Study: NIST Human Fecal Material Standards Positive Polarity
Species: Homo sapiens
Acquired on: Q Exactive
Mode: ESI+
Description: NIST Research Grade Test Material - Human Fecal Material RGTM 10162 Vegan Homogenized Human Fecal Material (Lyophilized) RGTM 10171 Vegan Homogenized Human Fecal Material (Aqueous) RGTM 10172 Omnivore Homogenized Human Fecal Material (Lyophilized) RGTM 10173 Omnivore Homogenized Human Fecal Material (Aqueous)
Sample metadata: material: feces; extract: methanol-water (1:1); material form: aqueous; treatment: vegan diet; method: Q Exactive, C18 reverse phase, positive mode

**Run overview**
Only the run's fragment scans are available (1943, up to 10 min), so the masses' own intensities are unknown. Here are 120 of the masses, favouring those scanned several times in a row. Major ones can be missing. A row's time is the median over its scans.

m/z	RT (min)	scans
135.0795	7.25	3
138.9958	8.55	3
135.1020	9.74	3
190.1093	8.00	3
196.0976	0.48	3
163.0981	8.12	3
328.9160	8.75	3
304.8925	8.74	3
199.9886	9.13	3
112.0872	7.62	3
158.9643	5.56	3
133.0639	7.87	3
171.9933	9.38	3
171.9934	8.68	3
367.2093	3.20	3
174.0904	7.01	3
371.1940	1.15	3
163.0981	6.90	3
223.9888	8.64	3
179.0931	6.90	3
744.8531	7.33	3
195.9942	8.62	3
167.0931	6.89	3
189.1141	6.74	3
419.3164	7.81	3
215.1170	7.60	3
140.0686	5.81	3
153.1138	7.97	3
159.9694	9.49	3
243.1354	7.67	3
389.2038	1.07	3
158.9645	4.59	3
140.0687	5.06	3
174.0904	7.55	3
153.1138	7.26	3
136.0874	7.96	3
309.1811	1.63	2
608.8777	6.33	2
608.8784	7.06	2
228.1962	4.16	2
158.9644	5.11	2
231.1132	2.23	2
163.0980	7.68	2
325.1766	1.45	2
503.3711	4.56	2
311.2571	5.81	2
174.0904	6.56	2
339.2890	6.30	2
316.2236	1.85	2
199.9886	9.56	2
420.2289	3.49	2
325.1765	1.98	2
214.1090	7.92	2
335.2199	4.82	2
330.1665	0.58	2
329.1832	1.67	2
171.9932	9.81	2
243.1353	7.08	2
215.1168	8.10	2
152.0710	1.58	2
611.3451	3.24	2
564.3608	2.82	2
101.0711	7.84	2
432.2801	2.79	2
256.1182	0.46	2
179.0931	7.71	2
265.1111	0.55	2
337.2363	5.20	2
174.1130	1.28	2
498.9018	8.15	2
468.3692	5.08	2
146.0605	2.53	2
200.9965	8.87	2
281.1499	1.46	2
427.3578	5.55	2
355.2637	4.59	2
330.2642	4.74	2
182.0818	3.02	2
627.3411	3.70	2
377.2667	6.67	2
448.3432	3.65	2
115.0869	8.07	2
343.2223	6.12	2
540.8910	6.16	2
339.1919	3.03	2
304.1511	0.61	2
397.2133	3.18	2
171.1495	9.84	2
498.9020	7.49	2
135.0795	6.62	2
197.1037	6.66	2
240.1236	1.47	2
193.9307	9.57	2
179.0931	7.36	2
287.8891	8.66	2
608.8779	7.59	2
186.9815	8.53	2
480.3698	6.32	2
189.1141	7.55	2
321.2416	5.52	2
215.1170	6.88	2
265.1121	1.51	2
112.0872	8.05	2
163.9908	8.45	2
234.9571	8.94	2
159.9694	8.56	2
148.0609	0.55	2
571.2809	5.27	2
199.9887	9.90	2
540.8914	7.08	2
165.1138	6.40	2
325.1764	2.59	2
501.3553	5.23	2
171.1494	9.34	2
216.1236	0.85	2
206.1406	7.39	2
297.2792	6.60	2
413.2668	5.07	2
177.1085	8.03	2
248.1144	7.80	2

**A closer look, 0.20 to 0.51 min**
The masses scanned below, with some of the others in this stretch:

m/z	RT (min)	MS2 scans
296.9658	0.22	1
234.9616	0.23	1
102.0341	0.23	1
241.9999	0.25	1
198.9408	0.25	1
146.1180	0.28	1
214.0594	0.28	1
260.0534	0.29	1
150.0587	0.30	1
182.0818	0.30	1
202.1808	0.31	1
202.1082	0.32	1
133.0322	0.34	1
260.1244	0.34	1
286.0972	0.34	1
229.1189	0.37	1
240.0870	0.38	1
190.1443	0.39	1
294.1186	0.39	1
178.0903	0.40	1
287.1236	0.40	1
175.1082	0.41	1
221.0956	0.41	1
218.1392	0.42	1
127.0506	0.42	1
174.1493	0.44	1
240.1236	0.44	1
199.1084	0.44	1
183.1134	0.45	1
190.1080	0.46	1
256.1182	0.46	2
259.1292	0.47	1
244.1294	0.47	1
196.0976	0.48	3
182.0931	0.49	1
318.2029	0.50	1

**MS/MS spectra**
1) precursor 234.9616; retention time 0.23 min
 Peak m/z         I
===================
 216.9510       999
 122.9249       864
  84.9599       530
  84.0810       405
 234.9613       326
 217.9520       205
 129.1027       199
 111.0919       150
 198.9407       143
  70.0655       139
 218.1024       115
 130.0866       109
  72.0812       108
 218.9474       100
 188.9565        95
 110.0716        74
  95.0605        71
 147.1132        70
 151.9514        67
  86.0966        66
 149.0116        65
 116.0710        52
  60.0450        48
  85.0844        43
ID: Precursor loses H2O to 216.9510, 2 H2O to 198.9407.

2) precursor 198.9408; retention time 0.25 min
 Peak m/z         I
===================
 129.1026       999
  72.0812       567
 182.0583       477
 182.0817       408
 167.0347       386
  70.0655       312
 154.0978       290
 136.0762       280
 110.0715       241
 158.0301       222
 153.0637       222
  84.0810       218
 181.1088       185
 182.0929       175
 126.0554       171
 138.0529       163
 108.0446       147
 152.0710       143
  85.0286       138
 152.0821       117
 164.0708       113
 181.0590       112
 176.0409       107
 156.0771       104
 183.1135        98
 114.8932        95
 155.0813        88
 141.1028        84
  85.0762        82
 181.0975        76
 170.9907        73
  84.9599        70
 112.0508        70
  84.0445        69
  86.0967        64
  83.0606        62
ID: No confident match or formula.

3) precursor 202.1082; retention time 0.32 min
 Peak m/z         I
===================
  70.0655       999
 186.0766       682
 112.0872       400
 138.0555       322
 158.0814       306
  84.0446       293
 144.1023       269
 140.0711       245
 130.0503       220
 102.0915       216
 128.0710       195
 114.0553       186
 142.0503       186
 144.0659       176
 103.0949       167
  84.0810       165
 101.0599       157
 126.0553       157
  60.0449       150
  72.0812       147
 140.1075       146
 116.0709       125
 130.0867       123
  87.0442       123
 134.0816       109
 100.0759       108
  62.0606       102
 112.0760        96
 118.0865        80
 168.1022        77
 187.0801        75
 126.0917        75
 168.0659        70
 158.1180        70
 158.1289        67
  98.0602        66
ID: Best ion formula, uncertain: C9H16NO4+.
Annotated peaks:
  60.0449 C2H6NO+
  62.0606 C2H8NO+
  70.0655 C4H8N+
  72.0812 C4H10N+
  84.0446 C4H6NO+
  84.0810 C5H10N+
  87.0442 C4H7O2+
  98.0602 C5H8NO+
  100.0759 C5H10NO+
  101.0599 C5H9O2+
  102.0915 C5H12NO+
  112.0760 C6H10NO+
  114.0553 C5H8NO2+
  116.0709 C5H10NO2+
  118.0865 C5H12NO2+
  126.0553 C6H8NO2+
  126.0917 C7H12NO+
  128.0710 C6H10NO2+
  130.0503 C5H8NO3+
  130.0867 C6H12NO2+
  134.0816 C5H12NO3+
  138.0555 C7H8NO2+
  140.0711 C7H10NO2+
  140.1075 C8H14NO+
  142.0503 C6H8NO3+
  144.0659 C6H10NO3+
  144.1023 C7H14NO2+
  158.0814 C7H12NO3+
  158.1180 C8H16NO2+
  168.0659 C8H10NO3+
  186.0766 C8H12NO4+

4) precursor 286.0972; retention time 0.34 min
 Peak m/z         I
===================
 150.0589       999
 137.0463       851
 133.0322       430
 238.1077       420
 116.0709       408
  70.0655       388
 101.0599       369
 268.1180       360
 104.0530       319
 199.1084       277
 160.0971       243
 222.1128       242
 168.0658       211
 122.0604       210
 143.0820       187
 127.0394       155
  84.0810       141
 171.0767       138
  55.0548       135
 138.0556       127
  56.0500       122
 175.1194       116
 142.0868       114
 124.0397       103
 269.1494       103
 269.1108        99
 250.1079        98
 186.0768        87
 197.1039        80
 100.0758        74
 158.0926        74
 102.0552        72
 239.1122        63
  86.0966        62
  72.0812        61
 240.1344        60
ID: Low-mass fragments fit 171.0767 C7H11N2O3+, 168.0658 C8H10NO3+, 160.0971 C7H14NO3+, 158.0926 C6H12N3O2+, 143.0820 C6H11N2O2+, 142.0868 C7H12NO2+, 138.0556 C7H8NO2+, 137.0463 C5H5N4O+, 127.0394 C6H7O3+, 124.0397 C6H6NO2+, 122.0604 C7H8NO+, 116.0709 C5H10NO2+, 102.0552 C4H8NO2+, 101.0599 C5H9O2+, 100.0758 C5H10NO+, 86.0966 C5H12N+, 84.0810 C5H10N+, 72.0812 C4H10N+, 70.0655 C4H8N+, 56.0500 C3H6N+, 55.0548 C4H7+. Formula candidates: C10H16N5O3S+, score 0.45.

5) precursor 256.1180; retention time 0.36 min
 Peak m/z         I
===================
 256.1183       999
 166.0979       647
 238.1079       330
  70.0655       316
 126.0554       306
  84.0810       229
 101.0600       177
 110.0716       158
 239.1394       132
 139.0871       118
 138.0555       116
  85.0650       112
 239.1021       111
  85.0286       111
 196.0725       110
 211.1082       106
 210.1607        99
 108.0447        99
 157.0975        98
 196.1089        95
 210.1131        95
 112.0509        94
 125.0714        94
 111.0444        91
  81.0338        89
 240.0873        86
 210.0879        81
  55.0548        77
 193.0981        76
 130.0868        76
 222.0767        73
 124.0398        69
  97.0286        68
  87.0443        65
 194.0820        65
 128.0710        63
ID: Composition C12H18NO5+; not identified further. Another ion of the same compound would help confirm this.
Annotated peaks:
  55.0548 C4H7+
  70.0655 C4H8N+
  81.0338 C5H5O+
  84.0810 C5H10N+
  85.0286 C4H5O2+
  85.0650 C5H9O+
  87.0443 C4H7O2+
  97.0286 C5H5O2+
  101.0600 C5H9O2+
  108.0447 C6H6NO+
  111.0444 C6H7O2+
  124.0398 C6H6NO2+
  126.0554 C6H8NO2+
  128.0710 C6H10NO2+
  130.0868 C6H12NO2+
  138.0555 C7H8NO2+
  194.0820 C10H12NO3+
  210.1131 C11H16NO3+
  222.0767 C11H12NO4+
  238.1079 C12H16NO4+
  240.0873 C11H14NO5+
  256.1183 C12H18NO5+ precursor

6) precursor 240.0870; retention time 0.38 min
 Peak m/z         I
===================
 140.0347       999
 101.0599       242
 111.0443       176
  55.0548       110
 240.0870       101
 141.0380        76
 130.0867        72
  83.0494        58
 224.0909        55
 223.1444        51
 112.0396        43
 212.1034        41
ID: Ion C11H14NO5+, likely [M+H]+ of C11H13NO5; structure open. Class: Pyridines and derivatives.
Annotated peaks:
  55.0548 C4H7+
  83.0494 C5H7O+
  101.0599 C5H9O2+
  111.0443 C6H7O2+
  112.0396 C5H6NO2+
  140.0347 C6H6NO3+
  240.0870 C11H14NO5+ precursor

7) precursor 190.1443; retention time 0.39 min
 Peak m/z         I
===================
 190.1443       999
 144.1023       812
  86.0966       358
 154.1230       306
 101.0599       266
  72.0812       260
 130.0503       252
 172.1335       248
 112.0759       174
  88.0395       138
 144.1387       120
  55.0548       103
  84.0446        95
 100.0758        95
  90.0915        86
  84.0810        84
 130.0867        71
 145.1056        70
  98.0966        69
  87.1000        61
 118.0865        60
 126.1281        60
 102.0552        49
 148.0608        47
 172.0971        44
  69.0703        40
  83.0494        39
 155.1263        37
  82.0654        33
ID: Ion C9H20NO3+, likely [M+H]+ of C9H19NO3; structure open.
Annotated peaks:
  55.0548 C4H7+
  69.0703 C5H9+
  72.0812 C4H10N+
  82.0654 C5H8N+
  83.0494 C5H7O+
  84.0446 C4H6NO+
  84.0810 C5H10N+
  86.0966 C5H12N+
  88.0395 C3H6NO2+
  90.0915 C4H12NO+
  98.0966 C6H12N+
  100.0758 C5H10NO+
  101.0599 C5H9O2+
  102.0552 C4H8NO2+
  112.0759 C6H10NO+
  118.0865 C5H12NO2+
  126.1281 C8H16N+
  130.0867 C6H12NO2+
  144.1023 C7H14NO2+
  144.1387 C8H18NO+
  154.1230 C9H16NO+
  172.1335 C9H18NO2+
  190.1443 C9H20NO3+ precursor

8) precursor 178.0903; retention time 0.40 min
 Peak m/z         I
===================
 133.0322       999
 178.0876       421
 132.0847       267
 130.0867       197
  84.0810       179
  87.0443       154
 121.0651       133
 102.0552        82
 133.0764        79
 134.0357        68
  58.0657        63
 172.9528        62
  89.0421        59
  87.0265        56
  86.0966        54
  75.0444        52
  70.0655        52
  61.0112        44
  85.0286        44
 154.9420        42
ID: Ion C7H16NO2S+, likely [M+H]+ of C7H15NO2S; structure open.
Annotated peaks:
  58.0657 C3H8N+
  61.0112 C2H5S+
  70.0655 C4H8N+
  75.0444 C3H7O2+
  84.0810 C5H10N+
  85.0286 C4H5O2+
  86.0966 C5H12N+
  87.0265 C4H7S+
  87.0443 C4H7O2+
  89.0421 C4H9S+
  102.0552 C4H8NO2+
  130.0867 C6H12NO2+
  132.0847 C6H14NS+
  133.0322 C5H9O2S+
Candidates for C7H15NO2S [M+H]+, with the chance of each:
  2-(dimethylamino)-4-methylsulfanylbutanoic acid, CSCCC(C(=O)O)N(C)C 0.35
  2-(ethylamino)-4-methylsulfanylbutanoic acid, CCNC(CCSC)C(=O)O 0.06
  none of these 0.59

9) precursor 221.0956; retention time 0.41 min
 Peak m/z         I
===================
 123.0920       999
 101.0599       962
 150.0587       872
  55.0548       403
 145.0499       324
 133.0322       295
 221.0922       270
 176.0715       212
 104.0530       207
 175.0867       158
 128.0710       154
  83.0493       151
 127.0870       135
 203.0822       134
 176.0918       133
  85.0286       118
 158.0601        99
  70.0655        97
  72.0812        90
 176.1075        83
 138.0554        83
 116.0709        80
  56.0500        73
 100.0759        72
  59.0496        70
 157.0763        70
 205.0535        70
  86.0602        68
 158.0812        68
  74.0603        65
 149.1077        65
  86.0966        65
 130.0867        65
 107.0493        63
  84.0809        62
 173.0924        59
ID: Ion C8H17N2O3S+, likely [M+H]+ of C8H16N2O3S; structure open.
Annotated peaks:
  55.0548 C4H7+
  56.0500 C3H6N+
  59.0496 C3H7O+
  70.0655 C4H8N+
  72.0812 C4H10N+
  74.0603 C3H8NO+
  83.0493 C5H7O+
  84.0809 C5H10N+
  85.0286 C4H5O2+
  86.0602 C4H8NO+
  86.0966 C5H12N+
  100.0759 C5H10NO+
  101.0599 C5H9O2+
  104.0530 C4H10NS+
  107.0493 C7H7O+
  116.0709 C5H10NO2+
  123.0920 C7H11N2+
  127.0870 C6H11N2O+
  128.0710 C6H10NO2+
  130.0867 C6H12NO2+
  133.0322 C5H9O2S+
  138.0554 C7H8NO2+
  150.0587 C5H12NO2S+
  158.0812 C7H12NO3+
  173.0924 C7H13N2O3+

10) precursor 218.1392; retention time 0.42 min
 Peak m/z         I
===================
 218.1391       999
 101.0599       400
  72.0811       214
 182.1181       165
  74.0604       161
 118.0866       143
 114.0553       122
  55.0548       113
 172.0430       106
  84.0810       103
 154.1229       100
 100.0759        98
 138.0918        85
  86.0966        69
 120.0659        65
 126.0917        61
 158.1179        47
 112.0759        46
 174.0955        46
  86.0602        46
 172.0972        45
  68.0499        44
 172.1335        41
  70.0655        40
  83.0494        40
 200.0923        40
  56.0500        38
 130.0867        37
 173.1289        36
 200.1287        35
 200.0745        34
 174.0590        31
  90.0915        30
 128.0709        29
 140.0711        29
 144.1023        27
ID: Composition C10H20NO4+; not identified further.
Annotated peaks:
  55.0548 C4H7+
  56.0500 C3H6N+
  68.0499 C4H6N+
  70.0655 C4H8N+
  72.0811 C4H10N+
  74.0604 C3H8NO+
  83.0494 C5H7O+
  84.0810 C5H10N+
  86.0602 C4H8NO+
  86.0966 C5H12N+
  90.0915 C4H12NO+
  100.0759 C5H10NO+
  101.0599 C5H9O2+
  112.0759 C6H10NO+
  114.0553 C5H8NO2+
  118.0866 C5H12NO2+
  120.0659 C4H10NO3+
  126.0917 C7H12NO+
  128.0709 C6H10NO2+
  130.0867 C6H12NO2+
  138.0918 C8H12NO+
  140.0711 C7H10NO2+
  144.1023 C7H14NO2+
  154.1229 C9H16NO+
  158.1179 C8H16NO2+
  172.0972 C8H14NO3+
  172.1335 C9H18NO2+
  182.1181 C10H16NO2+
  200.1287 C10H18NO3+
  218.1391 C10H20NO4+ precursor

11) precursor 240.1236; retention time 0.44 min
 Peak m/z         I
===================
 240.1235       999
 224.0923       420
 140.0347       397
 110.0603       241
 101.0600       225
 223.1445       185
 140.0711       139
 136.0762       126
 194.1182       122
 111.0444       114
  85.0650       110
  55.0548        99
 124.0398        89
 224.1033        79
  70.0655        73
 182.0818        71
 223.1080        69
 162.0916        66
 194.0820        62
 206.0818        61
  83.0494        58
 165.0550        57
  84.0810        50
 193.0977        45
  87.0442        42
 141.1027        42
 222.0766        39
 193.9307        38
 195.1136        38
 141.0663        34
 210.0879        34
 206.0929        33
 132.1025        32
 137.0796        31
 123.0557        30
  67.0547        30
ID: Ion C12H18NO4+, likely [M+H]+ of C12H17NO4; structure open.
Annotated peaks:
  55.0548 C4H7+
  67.0547 C5H7+
  70.0655 C4H8N+
  83.0494 C5H7O+
  84.0810 C5H10N+
  85.0650 C5H9O+
  87.0442 C4H7O2+
  101.0600 C5H9O2+
  110.0603 C6H8NO+
  111.0444 C6H7O2+
  124.0398 C6H6NO2+
  132.1025 C6H14NO2+
  136.0762 C8H10NO+
  140.0347 C6H6NO3+
  140.0711 C7H10NO2+
  162.0916 C10H12NO+
  165.0550 C9H9O3+
  182.0818 C9H12NO3+
  194.0820 C10H12NO3+
  194.1182 C11H16NO2+
  206.0818 C11H12NO3+
  224.0923 C11H14NO4+
  240.1235 C12H18NO4+ precursor

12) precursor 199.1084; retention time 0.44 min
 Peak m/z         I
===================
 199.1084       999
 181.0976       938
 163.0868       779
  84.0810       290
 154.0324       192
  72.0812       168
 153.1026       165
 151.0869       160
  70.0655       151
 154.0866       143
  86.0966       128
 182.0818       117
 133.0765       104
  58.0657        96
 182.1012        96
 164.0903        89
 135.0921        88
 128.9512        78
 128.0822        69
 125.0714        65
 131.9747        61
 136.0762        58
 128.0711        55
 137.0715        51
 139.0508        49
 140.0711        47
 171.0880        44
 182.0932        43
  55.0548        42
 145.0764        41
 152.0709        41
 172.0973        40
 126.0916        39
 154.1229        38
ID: Ion C9H15N2O3+, likely [M+H]+ of C9H14N2O3; structure open.
Annotated peaks:
  55.0548 C4H7+
  58.0657 C3H8N+
  70.0655 C4H8N+
  72.0812 C4H10N+
  84.0810 C5H10N+
  86.0966 C5H12N+
  125.0714 C6H9N2O+
  126.0916 C7H12NO+
  128.0711 C6H10NO2+
  133.0765 C8H9N2+
  135.0921 C8H11N2+
  136.0762 C8H10NO+
  137.0715 C7H9N2O+
  139.0508 C6H7N2O2+
  140.0711 C7H10NO2+
  145.0764 C9H9N2+
  151.0869 C8H11N2O+
  152.0709 C8H10NO2+
  153.1026 C8H13N2O+
  154.0866 C8H12NO2+
  163.0868 C9H11N2O+
  172.0973 C8H14NO3+
  181.0976 C9H13N2O2+
  182.0818 C9H12NO3+
  199.1084 C9H15N2O3+ precursor
Candidates for C9H14N2O3 [M+H]+, with the chance of each:
  2-Methyl-3-(2',3',4'-trihydroxybutyl)pyrazine, Cc1nccnc1CC(O)C(O)CO 0.08
  4-(6-methylpyrazin-2-yl)butane-1,2,3-triol, Cc1cncc(CC(O)C(O)CO)n1 0.04
  none of these 0.88

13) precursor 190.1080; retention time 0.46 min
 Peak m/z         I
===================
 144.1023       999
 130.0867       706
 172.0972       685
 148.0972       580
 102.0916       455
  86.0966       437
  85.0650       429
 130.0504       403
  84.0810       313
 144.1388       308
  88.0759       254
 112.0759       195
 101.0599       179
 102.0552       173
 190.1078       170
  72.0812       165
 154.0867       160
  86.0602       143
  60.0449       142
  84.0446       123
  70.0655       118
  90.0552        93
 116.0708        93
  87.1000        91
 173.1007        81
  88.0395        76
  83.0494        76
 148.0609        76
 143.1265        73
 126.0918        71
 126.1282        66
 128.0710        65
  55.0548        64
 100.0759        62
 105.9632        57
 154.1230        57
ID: Composition C8H16NO4+; not identified further.
Annotated peaks:
  55.0548 C4H7+
  60.0449 C2H6NO+
  70.0655 C4H8N+
  72.0812 C4H10N+
  83.0494 C5H7O+
  84.0446 C4H6NO+
  84.0810 C5H10N+
  85.0650 C5H9O+
  86.0602 C4H8NO+
  86.0966 C5H12N+
  88.0395 C3H6NO2+
  88.0759 C4H10NO+
  90.0552 C3H8NO2+
  100.0759 C5H10NO+
  101.0599 C5H9O2+
  102.0552 C4H8NO2+
  102.0916 C5H12NO+
  112.0759 C6H10NO+
  116.0708 C5H10NO2+
  126.0918 C7H12NO+
  128.0710 C6H10NO2+
  130.0504 C5H8NO3+
  130.0867 C6H12NO2+
  144.1023 C7H14NO2+
  148.0609 C5H10NO4+
  148.0972 C6H14NO3+
  154.0867 C8H12NO2+
  172.0972 C8H14NO3+
  190.1078 C8H16NO4+ precursor

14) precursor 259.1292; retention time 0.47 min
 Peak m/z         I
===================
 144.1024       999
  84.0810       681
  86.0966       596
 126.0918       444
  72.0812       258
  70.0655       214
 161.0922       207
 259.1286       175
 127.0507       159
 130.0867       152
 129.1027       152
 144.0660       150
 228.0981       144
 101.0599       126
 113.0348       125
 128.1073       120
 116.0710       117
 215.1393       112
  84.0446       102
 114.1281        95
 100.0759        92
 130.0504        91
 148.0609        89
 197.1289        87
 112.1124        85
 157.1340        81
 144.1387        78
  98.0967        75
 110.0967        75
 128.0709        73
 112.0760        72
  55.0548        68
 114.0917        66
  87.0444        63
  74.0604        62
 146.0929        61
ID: Ion C11H19N2O5+, likely [M+H]+ of C11H18N2O5; structure open. Class: Carboxylic acids and derivatives.
Annotated peaks:
  55.0548 C4H7+
  70.0655 C4H8N+
  72.0812 C4H10N+
  74.0604 C3H8NO+
  84.0446 C4H6NO+
  84.0810 C5H10N+
  86.0966 C5H12N+
  87.0444 C4H7O2+
  98.0967 C6H12N+
  100.0759 C5H10NO+
  101.0599 C5H9O2+
  110.0967 C7H12N+
  112.0760 C6H10NO+
  112.1124 C7H14N+
  113.0348 C4H5N2O2+
  114.0917 C6H12NO+
  114.1281 C7H16N+
  116.0710 C5H10NO2+
  126.0918 C7H12NO+
  127.0507 C5H7N2O2+
  128.0709 C6H10NO2+
  128.1073 C7H14NO+
  129.1027 C6H13N2O+
  130.0504 C5H8NO3+
  130.0867 C6H12NO2+
  144.0660 C6H10NO3+
  144.1024 C7H14NO2+
  144.1387 C8H18NO+
  148.0609 C5H10NO4+
  157.1340 C8H17N2O+
  161.0922 C6H13N2O3+
  197.1289 C10H17N2O2+
  215.1393 C10H19N2O3+
  259.1286 C11H19N2O5+ precursor

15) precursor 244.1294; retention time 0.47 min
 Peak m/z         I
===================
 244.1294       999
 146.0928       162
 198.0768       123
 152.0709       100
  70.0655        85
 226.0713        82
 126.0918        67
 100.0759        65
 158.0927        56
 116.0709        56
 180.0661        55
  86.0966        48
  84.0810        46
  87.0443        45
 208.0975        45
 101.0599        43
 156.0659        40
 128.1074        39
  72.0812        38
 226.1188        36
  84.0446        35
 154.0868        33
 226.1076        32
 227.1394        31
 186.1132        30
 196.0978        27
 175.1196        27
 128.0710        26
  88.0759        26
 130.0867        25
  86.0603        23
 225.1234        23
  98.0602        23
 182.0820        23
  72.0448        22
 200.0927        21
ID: Composition C10H18N3O4+; not identified further.
Annotated peaks:
  70.0655 C4H8N+
  72.0448 C3H6NO+
  72.0812 C4H10N+
  84.0446 C4H6NO+
  84.0810 C5H10N+
  86.0603 C4H8NO+
  86.0966 C5H12N+
  87.0443 C4H7O2+
  88.0759 C4H10NO+
  98.0602 C5H8NO+
  100.0759 C5H10NO+
  101.0599 C5H9O2+
  116.0709 C5H10NO2+
  126.0918 C7H12NO+
  128.0710 C6H10NO2+
  128.1074 C7H14NO+
  130.0867 C6H12NO2+
  146.0928 C5H12N3O2+
  152.0709 C8H10NO2+
  154.0868 C8H12NO2+
  156.0659 C7H10NO3+
  158.0927 C6H12N3O2+
  180.0661 C9H10NO3+
  182.0820 C9H12NO3+
  186.1132 C9H16NO3+
  198.0768 C9H12NO4+
  200.0927 C9H14NO4+
  226.1188 C10H16N3O3+
  244.1294 C10H18N3O4+ precursor

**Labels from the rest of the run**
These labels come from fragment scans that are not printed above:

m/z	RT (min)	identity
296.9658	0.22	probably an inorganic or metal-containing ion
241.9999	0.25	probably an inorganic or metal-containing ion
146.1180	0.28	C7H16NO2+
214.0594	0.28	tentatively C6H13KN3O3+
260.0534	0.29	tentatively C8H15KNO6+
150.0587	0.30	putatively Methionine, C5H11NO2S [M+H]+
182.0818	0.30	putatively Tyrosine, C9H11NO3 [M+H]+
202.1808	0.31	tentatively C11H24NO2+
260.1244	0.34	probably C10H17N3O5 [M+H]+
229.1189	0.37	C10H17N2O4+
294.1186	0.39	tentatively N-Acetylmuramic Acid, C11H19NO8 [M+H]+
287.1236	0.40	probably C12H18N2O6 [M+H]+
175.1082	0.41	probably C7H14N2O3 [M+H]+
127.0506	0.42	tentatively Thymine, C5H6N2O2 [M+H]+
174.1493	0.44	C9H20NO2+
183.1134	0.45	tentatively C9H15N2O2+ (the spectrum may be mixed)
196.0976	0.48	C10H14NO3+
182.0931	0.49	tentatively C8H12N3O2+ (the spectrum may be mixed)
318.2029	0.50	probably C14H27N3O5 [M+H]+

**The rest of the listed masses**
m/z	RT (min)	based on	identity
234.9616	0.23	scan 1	unknown
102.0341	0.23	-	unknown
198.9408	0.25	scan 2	unknown
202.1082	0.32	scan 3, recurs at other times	tentatively C9H16NO4+ (perhaps background, or a peak's tail)
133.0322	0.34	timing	probably [M+H-NH3]+ of the molecule that gives 150.0587 (putatively Methionine)
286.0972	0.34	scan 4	unknown
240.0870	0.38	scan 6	probably C11H13NO5 [M+H]+
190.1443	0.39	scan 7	probably C9H19NO3 [M+H]+
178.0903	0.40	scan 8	probably C7H15NO2S [M+H]+
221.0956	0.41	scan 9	probably C8H16N2O3S [M+H]+
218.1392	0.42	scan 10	C10H20NO4+
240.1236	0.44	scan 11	probably C12H17NO4 [M+H]+
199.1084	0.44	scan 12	probably C9H14N2O3 [M+H]+
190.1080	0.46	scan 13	C8H16NO4+
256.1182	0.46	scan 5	probably C12H18NO5+
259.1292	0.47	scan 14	probably C11H18N2O5 [M+H]+
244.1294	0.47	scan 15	C10H18N3O4+

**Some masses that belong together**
- At 0.30 min, 2 masses probably come from one molecule, putatively Methionine (C5H11NO2S): 150.0587 [M+H]+ and 133.0322 [M+H-NH3]+.